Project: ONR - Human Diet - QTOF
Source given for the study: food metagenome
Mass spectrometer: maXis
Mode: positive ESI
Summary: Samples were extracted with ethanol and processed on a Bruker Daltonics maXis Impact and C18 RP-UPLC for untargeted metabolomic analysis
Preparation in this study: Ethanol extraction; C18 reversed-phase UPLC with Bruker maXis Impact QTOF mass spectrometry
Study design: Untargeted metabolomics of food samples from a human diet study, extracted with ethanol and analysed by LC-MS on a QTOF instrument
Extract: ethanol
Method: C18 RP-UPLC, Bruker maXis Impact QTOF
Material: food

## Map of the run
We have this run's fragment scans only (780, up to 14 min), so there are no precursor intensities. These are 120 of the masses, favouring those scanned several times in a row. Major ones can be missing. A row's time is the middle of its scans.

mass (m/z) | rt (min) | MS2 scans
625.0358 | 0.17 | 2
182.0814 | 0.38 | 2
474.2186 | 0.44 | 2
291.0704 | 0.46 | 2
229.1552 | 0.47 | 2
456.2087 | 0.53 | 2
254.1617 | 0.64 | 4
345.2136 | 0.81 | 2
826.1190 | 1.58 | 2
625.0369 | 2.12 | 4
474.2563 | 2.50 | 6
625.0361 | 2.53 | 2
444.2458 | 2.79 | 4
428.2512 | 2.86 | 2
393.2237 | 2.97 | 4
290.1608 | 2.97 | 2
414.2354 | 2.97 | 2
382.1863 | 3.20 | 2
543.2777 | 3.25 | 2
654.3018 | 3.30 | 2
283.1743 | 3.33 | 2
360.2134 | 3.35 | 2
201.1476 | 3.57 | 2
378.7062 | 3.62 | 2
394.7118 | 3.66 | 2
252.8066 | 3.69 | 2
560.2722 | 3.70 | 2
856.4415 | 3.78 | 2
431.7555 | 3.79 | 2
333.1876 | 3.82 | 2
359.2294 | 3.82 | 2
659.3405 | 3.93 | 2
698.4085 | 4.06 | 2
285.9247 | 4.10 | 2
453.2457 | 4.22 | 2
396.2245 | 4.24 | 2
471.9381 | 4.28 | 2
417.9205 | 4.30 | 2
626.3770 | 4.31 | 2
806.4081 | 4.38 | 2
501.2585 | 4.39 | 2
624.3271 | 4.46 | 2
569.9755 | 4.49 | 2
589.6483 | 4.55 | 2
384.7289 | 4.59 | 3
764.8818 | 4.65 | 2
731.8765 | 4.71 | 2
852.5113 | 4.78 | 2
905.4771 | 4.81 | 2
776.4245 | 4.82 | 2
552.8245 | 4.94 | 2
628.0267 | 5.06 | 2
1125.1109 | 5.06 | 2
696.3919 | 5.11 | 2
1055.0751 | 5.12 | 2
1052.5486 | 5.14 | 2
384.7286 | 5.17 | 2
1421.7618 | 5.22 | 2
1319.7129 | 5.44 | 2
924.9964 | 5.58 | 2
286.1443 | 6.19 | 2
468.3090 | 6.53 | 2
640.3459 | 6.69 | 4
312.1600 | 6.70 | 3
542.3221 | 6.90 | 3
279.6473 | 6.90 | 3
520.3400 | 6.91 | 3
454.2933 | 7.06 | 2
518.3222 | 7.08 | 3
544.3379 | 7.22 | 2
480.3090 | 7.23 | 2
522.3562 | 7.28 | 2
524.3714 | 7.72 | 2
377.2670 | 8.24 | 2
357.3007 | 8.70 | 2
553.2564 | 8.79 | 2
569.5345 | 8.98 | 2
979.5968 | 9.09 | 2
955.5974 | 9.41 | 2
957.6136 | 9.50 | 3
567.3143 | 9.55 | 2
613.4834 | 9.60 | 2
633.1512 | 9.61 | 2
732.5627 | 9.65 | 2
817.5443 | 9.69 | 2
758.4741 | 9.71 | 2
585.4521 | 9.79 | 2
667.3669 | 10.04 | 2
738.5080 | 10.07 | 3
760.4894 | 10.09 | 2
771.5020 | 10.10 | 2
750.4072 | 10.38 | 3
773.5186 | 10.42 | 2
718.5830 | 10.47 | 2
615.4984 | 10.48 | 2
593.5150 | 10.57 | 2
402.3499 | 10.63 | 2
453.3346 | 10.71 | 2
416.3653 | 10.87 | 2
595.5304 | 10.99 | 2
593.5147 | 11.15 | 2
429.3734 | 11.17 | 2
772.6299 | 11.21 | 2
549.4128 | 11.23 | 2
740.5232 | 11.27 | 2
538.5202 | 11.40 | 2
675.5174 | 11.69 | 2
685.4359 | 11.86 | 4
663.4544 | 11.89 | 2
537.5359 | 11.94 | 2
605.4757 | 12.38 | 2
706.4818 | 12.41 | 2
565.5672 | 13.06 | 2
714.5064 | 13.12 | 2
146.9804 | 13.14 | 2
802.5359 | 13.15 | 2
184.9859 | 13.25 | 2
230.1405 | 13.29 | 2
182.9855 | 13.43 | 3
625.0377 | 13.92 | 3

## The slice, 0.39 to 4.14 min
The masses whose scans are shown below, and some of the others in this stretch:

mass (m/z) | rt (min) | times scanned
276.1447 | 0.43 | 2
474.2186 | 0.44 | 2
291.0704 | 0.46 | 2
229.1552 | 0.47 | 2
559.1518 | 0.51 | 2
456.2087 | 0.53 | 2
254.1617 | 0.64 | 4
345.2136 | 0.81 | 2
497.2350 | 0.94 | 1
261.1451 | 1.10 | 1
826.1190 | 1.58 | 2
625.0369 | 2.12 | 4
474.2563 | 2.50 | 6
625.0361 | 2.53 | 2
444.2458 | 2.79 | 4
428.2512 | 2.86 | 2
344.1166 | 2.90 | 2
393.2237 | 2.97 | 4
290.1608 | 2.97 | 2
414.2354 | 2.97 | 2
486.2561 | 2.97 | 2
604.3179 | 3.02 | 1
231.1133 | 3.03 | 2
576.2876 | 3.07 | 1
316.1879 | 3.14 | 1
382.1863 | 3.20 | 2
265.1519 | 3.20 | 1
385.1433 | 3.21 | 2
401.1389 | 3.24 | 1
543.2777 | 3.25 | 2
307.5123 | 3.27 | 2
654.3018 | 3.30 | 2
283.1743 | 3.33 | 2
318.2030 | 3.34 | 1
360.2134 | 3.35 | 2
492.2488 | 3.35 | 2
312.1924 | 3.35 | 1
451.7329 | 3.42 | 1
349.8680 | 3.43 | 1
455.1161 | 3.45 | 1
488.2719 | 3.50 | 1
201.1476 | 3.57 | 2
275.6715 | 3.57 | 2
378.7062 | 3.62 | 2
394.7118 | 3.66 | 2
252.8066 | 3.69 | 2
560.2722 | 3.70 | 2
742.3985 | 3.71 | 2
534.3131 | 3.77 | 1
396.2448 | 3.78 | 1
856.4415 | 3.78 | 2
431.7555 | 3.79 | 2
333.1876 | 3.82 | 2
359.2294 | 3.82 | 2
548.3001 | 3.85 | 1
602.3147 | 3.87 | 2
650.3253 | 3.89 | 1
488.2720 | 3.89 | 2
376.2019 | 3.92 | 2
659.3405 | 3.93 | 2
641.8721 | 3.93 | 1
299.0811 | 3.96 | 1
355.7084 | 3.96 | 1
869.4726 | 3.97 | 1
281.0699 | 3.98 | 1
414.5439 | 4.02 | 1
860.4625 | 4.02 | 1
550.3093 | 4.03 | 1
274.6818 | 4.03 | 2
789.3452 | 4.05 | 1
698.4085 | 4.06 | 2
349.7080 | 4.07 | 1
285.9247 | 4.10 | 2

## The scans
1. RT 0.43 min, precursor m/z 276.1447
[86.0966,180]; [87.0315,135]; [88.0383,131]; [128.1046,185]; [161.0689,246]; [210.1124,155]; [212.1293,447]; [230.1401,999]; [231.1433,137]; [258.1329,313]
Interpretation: Ion formula C12H22NO6+; adduct and structure open.

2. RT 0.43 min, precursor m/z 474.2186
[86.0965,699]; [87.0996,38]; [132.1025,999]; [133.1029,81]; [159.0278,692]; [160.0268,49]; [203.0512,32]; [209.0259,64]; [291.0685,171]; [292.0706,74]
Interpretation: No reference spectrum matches. No formula scored well. Low-mass fragments fit 132.1025 C6H14NO2+, 86.0965 C5H12N+. Commonly read as 86.0965 (leucine or isoleucine immonium), though other structures fit.

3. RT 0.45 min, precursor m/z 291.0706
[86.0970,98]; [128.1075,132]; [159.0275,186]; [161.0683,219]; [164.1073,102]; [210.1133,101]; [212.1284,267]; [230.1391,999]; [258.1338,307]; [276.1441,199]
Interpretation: Ion formula C10H12N4NaO5+; adduct and structure open. Some main peaks are unassigned, so the spectrum may be mixed.

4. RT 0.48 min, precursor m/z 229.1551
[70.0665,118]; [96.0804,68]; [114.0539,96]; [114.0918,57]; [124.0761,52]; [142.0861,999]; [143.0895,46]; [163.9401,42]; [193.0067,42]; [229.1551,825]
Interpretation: [M]+ of C11H21N2O3; best candidate, uncertain: Tmap, CC(C(=O)N1CCCC1C(=O)[O-])[N+](C)(C)C.
Possible structures (probability): Tmap, CC(C(=O)N1CCCC1C(=O)[O-])[N+](C)(C)C as [M]+, p=0.68; C[N+](C)(C)CCC(=O)N1CCCC1C(=O)O as [M]+ (in silico), p=0.03; none of these, p=0.29
Peaks: 229.1551: C11H21N2O3+ precursor; 142.0861: C7H12NO2+ (loss of C4H9NO); 124.0761: C7H10NO+ (loss of C4H11NO2); 114.0918: C6H12NO+ (loss of C5H9NO2); 96.0804: C6H10N+ (loss of C5H11NO3)

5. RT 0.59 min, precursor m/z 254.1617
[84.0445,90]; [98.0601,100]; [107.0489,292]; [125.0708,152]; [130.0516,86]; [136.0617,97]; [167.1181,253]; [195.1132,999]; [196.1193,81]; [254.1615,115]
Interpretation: Tentatively Verpacamide A, NC(N)=NCCCC1NC(=O)C2CCCN2C1=O or a related isomer (C11H19N5O2, [M+H]+). Class: Carboxylic acids and derivatives.
Peaks: 254.1615: C11H20N5O2+ precursor; 195.1132: C10H15N2O2+ (loss of CH5N3); 167.1181: C9H15N2O+ (loss of C2H5N3O); 136.0617: C5H6N5+ (loss of C6H14O2); 125.0708: C6H9N2O+ (loss of C5H11N3O); 107.0489: C7H7O+ (loss of C4H13N5O); 98.0601: C5H8NO+ (loss of C6H12N4O); 84.0445: C4H6NO+ (loss of C7H14N4O)

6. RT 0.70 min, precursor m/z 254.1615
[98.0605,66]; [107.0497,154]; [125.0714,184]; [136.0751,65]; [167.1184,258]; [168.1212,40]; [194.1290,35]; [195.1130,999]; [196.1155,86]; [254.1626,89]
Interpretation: Tentatively Verpacamide A, NC(N)=NCCCC1NC(=O)C2CCCN2C1=O or a related isomer (C11H19N5O2, [M+H]+). Class: Carboxylic acids and derivatives.
Peaks: 254.1626: C11H20N5O2+ precursor; 195.1130: C10H15N2O2+ (loss of CH5N3); 167.1184: C9H15N2O+ (loss of C2H5N3O); 136.0751: C8H10NO+ (loss of C3H10N4O); 125.0714: C6H9N2O+ (loss of C5H11N3O); 107.0497: C7H7O+ (loss of C4H13N5O); 98.0605: C5H8NO+ (loss of C6H12N4O)

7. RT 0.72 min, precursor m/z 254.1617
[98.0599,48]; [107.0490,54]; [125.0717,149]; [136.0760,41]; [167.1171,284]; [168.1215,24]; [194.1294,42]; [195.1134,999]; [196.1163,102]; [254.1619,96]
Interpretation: Tentatively Verpacamide A, NC(N)=NCCCC1NC(=O)C2CCCN2C1=O or a related isomer (C11H19N5O2, [M+H]+). Class: Carboxylic acids and derivatives.
Peaks: 254.1619: C11H20N5O2+ precursor; 195.1134: C10H15N2O2+ (loss of CH5N3); 194.1294: C10H16N3O+ (loss of CH4N2O); 167.1171: C7H13N5+•; 136.0760: C8H10NO+ (loss of C3H10N4O); 125.0717: C6H9N2O+ (loss of C5H11N3O); 107.0490: C7H7O+ (loss of C4H13N5O); 98.0599: C5H8NO+ (loss of C6H12N4O)

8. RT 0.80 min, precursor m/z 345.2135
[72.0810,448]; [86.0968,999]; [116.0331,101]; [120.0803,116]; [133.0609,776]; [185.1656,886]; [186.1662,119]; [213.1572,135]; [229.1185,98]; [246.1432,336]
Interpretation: C15H29N4O5+; most likely C15H28N4O5 as [M+H]+. No structure assigned. Class: Polypeptides.
Possible structures for C15H28N4O5 [M+H]+ (probability): Val-Leu-Asn, CC(C)CC(NC(=O)C(N)C(C)C)C(=O)NC(CC(N)=O)C(=O)O, p=0.21; Val-Ile-Asn, CCC(C)C(NC(=O)C(N)C(C)C)C(=O)NC(CC(N)=O)C(=O)O, p=0.08; none of these, p=0.71
Peaks: 229.1185: C10H17N2O4+ (loss of C5H12N2O); 185.1656: C10H21N2O+ (loss of C5H8N2O4); 133.0609: C4H9N2O3+; 120.0803: C8H10N+; 86.0968: C5H12N+; 72.0810: C4H10N+

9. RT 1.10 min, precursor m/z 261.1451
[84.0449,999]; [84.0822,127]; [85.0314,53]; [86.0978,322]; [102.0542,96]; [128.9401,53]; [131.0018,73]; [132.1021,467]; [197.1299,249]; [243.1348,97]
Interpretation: Tentative composition C11H21N2O5+. The call may need more than this one scan.
Possible structures for C11H20N2O5 [M+H]+ (probability): gamma-Glutamylleucine, CC(C)CC(NC(=O)CCC(N)C(=O)O)C(=O)O, p=0.12; gamma-Glu-Ile, CCC(C)C(NC(=O)CCC(N)C(=O)O)C(=O)O, p=0.09; none of these, p=0.79
Peaks: 243.1348: C11H19N2O4+ (loss of H2O); 132.1021: C6H14NO2+ (loss of C5H7NO3); 102.0542: C4H8NO2+ (loss of C7H13NO3); 84.0449: C4H6NO+ (loss of C7H15NO4)

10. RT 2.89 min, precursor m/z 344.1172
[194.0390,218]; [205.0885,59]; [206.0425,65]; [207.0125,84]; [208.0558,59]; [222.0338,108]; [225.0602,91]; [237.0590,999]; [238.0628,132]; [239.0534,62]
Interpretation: Probably not a sample metabolite as such: calcium adduct ion, CaC17H22NO4+.

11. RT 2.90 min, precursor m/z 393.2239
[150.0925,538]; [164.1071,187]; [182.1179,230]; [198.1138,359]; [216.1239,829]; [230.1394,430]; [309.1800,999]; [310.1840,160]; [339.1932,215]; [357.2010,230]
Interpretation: C17H33N2O8+; most likely C17H32N2O8 as [M+H]+. No structure assigned. Class: Carboxylic acids and derivatives.
Peaks: 339.1932: C17H27N2O5+ (loss of 3 H2O); 230.1394: C11H20NO4+ (loss of C6H13NO4); 216.1239: C10H18NO4+ (loss of C7H15NO4); 198.1138: C10H16NO3+ (loss of C7H17NO5); 182.1179: C10H16NO2+; 164.1071: C10H14NO+; 150.0925: C9H12NO+

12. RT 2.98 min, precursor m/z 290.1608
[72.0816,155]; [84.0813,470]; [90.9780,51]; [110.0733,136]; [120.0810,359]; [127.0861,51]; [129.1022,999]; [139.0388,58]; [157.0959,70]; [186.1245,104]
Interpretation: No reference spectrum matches. No formula scored well. Low-mass fragments fit 129.1022 C6H13N2O+, 84.0813 C5H10N+. Commonly read as 84.0813 (lysine or pipecolate immonium), though other structures fit.

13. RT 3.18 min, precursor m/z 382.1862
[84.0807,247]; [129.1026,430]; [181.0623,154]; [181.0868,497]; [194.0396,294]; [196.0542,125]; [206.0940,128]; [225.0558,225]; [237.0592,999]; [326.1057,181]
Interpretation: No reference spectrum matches. No formula scored well. Low-mass fragments fit 129.1026 C6H13N2O+, 84.0807 C5H10N+. Commonly read as 84.0807 (lysine or pipecolate immonium), though other structures fit.

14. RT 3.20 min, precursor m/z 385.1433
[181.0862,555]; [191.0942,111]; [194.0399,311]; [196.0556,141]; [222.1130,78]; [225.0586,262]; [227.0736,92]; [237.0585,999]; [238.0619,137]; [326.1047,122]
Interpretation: Tentative composition C17H25N2O6S+.
Peaks: 237.0585: C12H13O3S+ (loss of C5H12N2O3); 227.0736: C11H15O3S+ (loss of C6H10N2O3); 225.0586: C11H13O3S+ (loss of C6H12N2O3); 222.1130: C12H16NO3+ (loss of C5H9NO3S); 196.0556: C10H12O2S+•; 194.0399: C10H10O2S+•; 191.0942: C11H13NO2+•; 181.0862: C10H13O3+

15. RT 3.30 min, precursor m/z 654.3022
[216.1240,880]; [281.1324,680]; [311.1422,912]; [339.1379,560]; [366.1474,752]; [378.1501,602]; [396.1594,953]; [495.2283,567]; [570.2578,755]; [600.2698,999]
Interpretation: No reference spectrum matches. No formula scored well. Losses from the precursor: 3 H2O to 600.2698.

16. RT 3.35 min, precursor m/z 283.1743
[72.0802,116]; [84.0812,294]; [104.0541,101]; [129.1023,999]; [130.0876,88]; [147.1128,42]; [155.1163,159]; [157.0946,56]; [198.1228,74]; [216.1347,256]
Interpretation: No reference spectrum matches. No formula scored well. Low-mass fragments fit 129.1023 C6H13N2O+, 84.0812 C5H10N+. Commonly read as 84.0812 (lysine or pipecolate immonium), though other structures fit.

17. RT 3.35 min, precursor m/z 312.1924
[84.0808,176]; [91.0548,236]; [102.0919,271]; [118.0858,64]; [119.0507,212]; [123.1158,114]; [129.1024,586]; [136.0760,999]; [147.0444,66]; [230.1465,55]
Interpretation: Ion formula C15H26N3O4+; adduct and structure open. Class: Carboxylic acids and derivatives.
Possible structures for C15H22N2O4 [M+NH4]+ (probability): H-Tyr-Ile-OH, CCC(C)C(NC(=O)C(N)Cc1ccc(O)cc1)C(=O)O, p=0.18; H-Tyr-Leu-OH, CC(C)CC(NC(=O)C(N)Cc1ccc(O)cc1)C(=O)O, p=0.11; none of these, p=0.71
Peaks: 147.0444: C9H7O2+; 136.0760: C8H10NO+ (loss of C7H16N2O3); 129.1024: C6H13N2O+ (loss of C9H13NO3); 118.0858: C5H12NO2+ (loss of C10H14N2O2); 102.0919: C5H12NO+; 91.0548: C7H7+; 84.0808: C5H10N+

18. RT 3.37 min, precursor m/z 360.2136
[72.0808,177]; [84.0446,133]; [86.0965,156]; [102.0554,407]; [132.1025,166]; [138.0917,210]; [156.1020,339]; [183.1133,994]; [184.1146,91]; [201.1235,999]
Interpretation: Tentatively Glu-Val-Leu, CC(C)CC(NC(=O)C(NC(=O)C(N)CCC(=O)O)C(C)C)C(=O)O or a related isomer (C16H29N3O6, [M+H]+).
Possible structures for C16H29N3O6 [M+H]+ (probability): Glu-Val-Leu, CC(C)CC(NC(=O)C(NC(=O)C(N)CCC(=O)O)C(C)C)C(=O)O, p=0.32; Glu-Val-Ile, CCC(C)C(NC(=O)C(NC(=O)C(N)CCC(=O)O)C(C)C)C(=O)O, p=0.11; none of these, p=0.57
Peaks: 201.1235: C9H17N2O3+ (loss of C7H13NO3); 183.1133: C9H15N2O2+ (loss of C7H15NO4); 156.1020: C8H14NO2+; 138.0917: C8H12NO+; 132.1025: C6H14NO2+; 102.0554: C4H8NO2+; 86.0965: C5H12N+; 84.0446: C4H6NO+; 72.0808: C4H10N+

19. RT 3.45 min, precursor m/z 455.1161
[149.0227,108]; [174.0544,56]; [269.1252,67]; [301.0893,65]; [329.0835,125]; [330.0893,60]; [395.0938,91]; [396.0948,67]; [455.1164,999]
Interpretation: Ion formula C18H24NaO12+; adduct and structure open.

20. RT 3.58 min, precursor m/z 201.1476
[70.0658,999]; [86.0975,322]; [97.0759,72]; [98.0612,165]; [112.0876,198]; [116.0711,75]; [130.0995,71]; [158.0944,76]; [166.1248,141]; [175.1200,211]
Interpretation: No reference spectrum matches. No formula scored well. Low-mass fragments fit 112.0876 C5H10N3+.

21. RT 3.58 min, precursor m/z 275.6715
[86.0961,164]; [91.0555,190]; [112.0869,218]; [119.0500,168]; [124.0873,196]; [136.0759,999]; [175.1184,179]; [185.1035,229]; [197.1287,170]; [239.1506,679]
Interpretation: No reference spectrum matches. No formula scored well.

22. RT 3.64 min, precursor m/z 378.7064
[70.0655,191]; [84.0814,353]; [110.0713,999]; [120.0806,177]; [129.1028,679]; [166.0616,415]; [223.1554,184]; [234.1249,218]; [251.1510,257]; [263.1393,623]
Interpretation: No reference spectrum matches. No formula scored well. Low-mass fragments fit 129.1028 C6H13N2O+, 120.0806 C8H10N+, 110.0713 C5H8N3+, 84.0814 C5H10N+, 70.0655 C4H8N+. Commonly read as 120.0806 (phenylalanine immonium), 110.0713 (histidine immonium), 84.0814 (lysine or pipecolate immonium), though other structures fit.

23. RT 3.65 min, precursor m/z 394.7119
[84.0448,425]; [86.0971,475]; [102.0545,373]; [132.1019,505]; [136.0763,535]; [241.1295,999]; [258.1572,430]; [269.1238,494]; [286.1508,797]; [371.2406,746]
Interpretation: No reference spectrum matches. No formula scored well. Low-mass fragments fit 136.0763 C8H10NO+, 132.1019 C6H14NO2+, 86.0971 C5H12N+, 84.0448 C4H6NO+. Commonly read as 136.0763 (tyrosine immonium), 86.0971 (leucine or isoleucine immonium), 84.0448 (glutamate or glutamine fragment), though other structures fit.

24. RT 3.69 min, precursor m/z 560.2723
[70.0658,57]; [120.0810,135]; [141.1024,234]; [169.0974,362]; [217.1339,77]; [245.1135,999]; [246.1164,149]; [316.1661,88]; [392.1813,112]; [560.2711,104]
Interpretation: [M+H]+ of C27H37N5O8; probably CC(N)C(=O)N1CCCC1C(=O)NC(Cc1ccccc1)C(=O)N1CCCC1C(=O)NC(CCC(=O)O)C(=O)O or a near isomer. Class: Polypeptides.
Peaks: 560.2711: C27H38N5O8+ precursor; 392.1813: C19H26N3O6+ (loss of C8H12N2O2); 316.1661: C17H22N3O3+; 245.1135: C10H17N2O5+; 217.1339: C13H17N2O+; 169.0974: C8H13N2O2+; 141.1024: C7H13N2O+; 120.0810: C8H10N+; 70.0658: C4H8N+

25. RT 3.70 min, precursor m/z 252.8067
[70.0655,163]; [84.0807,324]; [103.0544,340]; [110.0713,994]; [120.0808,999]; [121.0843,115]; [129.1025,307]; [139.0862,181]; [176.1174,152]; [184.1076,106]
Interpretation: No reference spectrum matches. No formula scored well.

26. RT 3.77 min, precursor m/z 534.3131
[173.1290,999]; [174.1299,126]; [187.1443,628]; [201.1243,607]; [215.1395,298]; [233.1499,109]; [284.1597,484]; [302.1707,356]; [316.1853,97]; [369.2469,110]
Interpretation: Tentative composition C23H44N5O9+.
Peaks: 302.1707: C13H24N3O5+; 233.1499: C10H21N2O4+; 215.1395: C10H19N2O3+; 201.1243: C9H17N2O3+; 187.1443: C9H19N2O2+; 173.1290: C8H17N2O2+

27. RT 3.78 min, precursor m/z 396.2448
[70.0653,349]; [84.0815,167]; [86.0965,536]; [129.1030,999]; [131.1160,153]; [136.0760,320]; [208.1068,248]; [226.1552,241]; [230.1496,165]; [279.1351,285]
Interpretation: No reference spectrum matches. No formula scored well. Low-mass fragments fit 136.0760 C8H10NO+, 129.1030 C6H13N2O+, 86.0965 C5H12N+, 84.0815 C5H10N+, 70.0653 C4H8N+. Commonly read as 136.0760 (tyrosine immonium), 86.0965 (leucine or isoleucine immonium), 84.0815 (lysine or pipecolate immonium), though other structures fit.

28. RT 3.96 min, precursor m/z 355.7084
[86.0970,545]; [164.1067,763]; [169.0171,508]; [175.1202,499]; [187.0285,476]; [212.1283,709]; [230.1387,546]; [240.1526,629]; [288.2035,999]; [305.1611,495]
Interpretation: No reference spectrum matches. No formula scored well. Low-mass fragments fit 86.0970 C5H12N+. Commonly read as 86.0970 (leucine or isoleucine immonium), though other structures fit.

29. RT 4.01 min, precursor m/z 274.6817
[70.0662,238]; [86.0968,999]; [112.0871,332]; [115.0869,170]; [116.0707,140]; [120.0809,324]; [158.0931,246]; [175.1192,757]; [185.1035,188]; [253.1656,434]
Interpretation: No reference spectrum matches. No formula scored well.

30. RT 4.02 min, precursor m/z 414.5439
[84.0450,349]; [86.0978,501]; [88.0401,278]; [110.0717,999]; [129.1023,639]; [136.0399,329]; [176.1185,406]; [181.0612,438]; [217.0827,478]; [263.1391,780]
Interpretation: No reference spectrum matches. No formula scored well. Low-mass fragments fit 129.1023 C6H13N2O+, 110.0717 C5H8N3+, 88.0401 C3H6NO2+, 84.0450 C4H6NO+. Commonly read as 110.0717 (histidine immonium), 84.0450 (glutamate or glutamine fragment), though other structures fit.

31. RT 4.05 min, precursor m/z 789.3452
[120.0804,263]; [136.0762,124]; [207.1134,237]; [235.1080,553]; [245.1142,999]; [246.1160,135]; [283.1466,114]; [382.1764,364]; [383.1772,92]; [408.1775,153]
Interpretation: [M+H]+ of C40H48N6O11; probably CC(N)C(=O)NC(Cc1ccc(O)cc1)C(=O)NC(Cc1ccccc1)C(=O)NC(Cc1ccc(O)cc1)C(=O)N1CCCC1C(=O)NC(CCC(=O)O)C(=O)O or a near isomer. Class: Polypeptides.
Peaks: 408.1775: C19H26N3O7+; 382.1764: C21H24N3O4+; 235.1080: C12H15N2O3+; 207.1134: C11H15N2O2+; 136.0762: C8H10NO+; 120.0804: C8H10N+

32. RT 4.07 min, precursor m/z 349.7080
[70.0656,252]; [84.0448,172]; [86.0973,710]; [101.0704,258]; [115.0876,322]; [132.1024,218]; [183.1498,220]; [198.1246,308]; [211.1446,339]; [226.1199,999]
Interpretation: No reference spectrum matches. No formula scored well. Low-mass fragments fit 132.1024 C6H14NO2+, 84.0448 C4H6NO+, 70.0656 C4H8N+. Commonly read as 84.0448 (glutamate or glutamine fragment), 70.0656 (proline immonium), though other structures fit.

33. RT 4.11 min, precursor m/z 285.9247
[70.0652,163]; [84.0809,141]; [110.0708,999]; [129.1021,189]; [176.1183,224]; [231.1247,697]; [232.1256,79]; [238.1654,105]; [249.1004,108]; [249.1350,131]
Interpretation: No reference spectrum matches. No formula scored well. Low-mass fragments fit 84.0809 C5H10N+, 70.0652 C4H8N+. Commonly read as 70.0652 (proline immonium), though other structures fit.

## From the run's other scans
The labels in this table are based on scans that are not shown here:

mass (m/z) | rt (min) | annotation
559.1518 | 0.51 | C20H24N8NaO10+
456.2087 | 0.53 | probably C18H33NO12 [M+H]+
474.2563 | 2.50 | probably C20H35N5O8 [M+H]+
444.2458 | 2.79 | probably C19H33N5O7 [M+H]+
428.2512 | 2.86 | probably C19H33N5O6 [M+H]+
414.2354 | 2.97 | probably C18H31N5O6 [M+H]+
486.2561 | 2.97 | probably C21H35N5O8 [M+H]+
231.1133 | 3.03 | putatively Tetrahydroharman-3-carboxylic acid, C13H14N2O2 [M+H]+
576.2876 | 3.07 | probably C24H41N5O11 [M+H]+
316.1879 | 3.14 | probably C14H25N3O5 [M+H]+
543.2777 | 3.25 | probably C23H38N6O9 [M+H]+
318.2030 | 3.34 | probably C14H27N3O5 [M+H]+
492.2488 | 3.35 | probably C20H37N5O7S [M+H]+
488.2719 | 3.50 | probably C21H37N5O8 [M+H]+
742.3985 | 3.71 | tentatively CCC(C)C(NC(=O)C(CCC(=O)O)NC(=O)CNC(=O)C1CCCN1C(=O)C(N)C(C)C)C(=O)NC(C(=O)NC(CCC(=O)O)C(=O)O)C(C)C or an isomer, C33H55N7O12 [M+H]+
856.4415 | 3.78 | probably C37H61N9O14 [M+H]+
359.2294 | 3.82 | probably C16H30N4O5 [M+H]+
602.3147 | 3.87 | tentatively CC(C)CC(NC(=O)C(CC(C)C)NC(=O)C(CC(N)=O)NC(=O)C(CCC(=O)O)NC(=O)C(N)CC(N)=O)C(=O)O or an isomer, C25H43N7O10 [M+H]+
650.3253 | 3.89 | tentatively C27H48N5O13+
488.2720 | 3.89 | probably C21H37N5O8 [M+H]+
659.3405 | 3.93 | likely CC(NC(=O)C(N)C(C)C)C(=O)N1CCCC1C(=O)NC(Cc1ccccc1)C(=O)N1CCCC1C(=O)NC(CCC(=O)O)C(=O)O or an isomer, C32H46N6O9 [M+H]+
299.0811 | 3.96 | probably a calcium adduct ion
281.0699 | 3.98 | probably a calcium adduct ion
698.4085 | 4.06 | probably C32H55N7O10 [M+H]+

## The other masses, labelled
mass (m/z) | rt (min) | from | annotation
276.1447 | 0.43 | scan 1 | probably C12H22NO6+
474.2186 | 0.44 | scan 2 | unassigned
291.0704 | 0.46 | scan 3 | probably C10H12N4NaO5+ (the spectrum may be mixed)
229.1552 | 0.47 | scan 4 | tentatively Tmap, C11H21N2O3 [M]+
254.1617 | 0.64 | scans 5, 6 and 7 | tentatively Verpacamide A or an isomer, C11H19N5O2 [M+H]+
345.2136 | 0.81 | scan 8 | probably C15H28N4O5 [M+H]+
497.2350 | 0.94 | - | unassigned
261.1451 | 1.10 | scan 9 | tentatively C11H21N2O5+
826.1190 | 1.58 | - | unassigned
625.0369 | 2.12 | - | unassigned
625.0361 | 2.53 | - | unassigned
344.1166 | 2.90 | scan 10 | probably a calcium adduct ion
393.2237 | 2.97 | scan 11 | probably C17H32N2O8 [M+H]+
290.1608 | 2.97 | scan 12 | unassigned
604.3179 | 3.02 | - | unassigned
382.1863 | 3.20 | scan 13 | unassigned
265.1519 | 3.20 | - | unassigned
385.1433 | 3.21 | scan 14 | tentatively C17H25N2O6S+
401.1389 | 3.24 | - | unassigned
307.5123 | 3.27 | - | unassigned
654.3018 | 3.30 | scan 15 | unassigned
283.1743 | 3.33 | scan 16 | unassigned
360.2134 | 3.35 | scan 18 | tentatively Glu-Val-Leu or an isomer, C16H29N3O6 [M+H]+
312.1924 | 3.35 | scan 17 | C15H26N3O4+
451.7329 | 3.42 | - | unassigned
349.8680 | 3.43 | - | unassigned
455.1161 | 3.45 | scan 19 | probably C18H24NaO12+
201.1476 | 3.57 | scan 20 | unassigned
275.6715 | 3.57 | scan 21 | unassigned
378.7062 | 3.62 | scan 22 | unassigned
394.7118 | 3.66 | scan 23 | unassigned
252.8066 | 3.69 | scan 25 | unassigned
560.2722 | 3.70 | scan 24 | likely CC(N)C(=O)N1CCCC1C(=O)NC(Cc1ccccc1)C(=O)N1CCCC1C(=O)NC(CCC(=O)O)C(=O)O or an isomer, C27H37N5O8 [M+H]+
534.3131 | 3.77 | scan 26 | tentatively C23H44N5O9+
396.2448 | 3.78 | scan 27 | unassigned
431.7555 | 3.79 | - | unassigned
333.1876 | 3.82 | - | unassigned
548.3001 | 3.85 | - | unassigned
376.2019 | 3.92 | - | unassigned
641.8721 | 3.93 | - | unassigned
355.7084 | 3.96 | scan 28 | unassigned
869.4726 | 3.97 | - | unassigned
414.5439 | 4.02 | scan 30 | unassigned
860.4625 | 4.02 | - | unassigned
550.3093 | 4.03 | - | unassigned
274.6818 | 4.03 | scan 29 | unassigned
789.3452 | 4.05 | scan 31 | likely CC(N)C(=O)NC(Cc1ccc(O)cc1)C(=O)NC(Cc1ccccc1)C(=O)NC(Cc1ccc(O)cc1)C(=O)N1CCCC1C(=O)NC(CCC(=O)O)C(=O)O or an isomer, C40H48N6O11 [M+H]+
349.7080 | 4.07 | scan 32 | unassigned
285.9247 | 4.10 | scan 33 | unassigned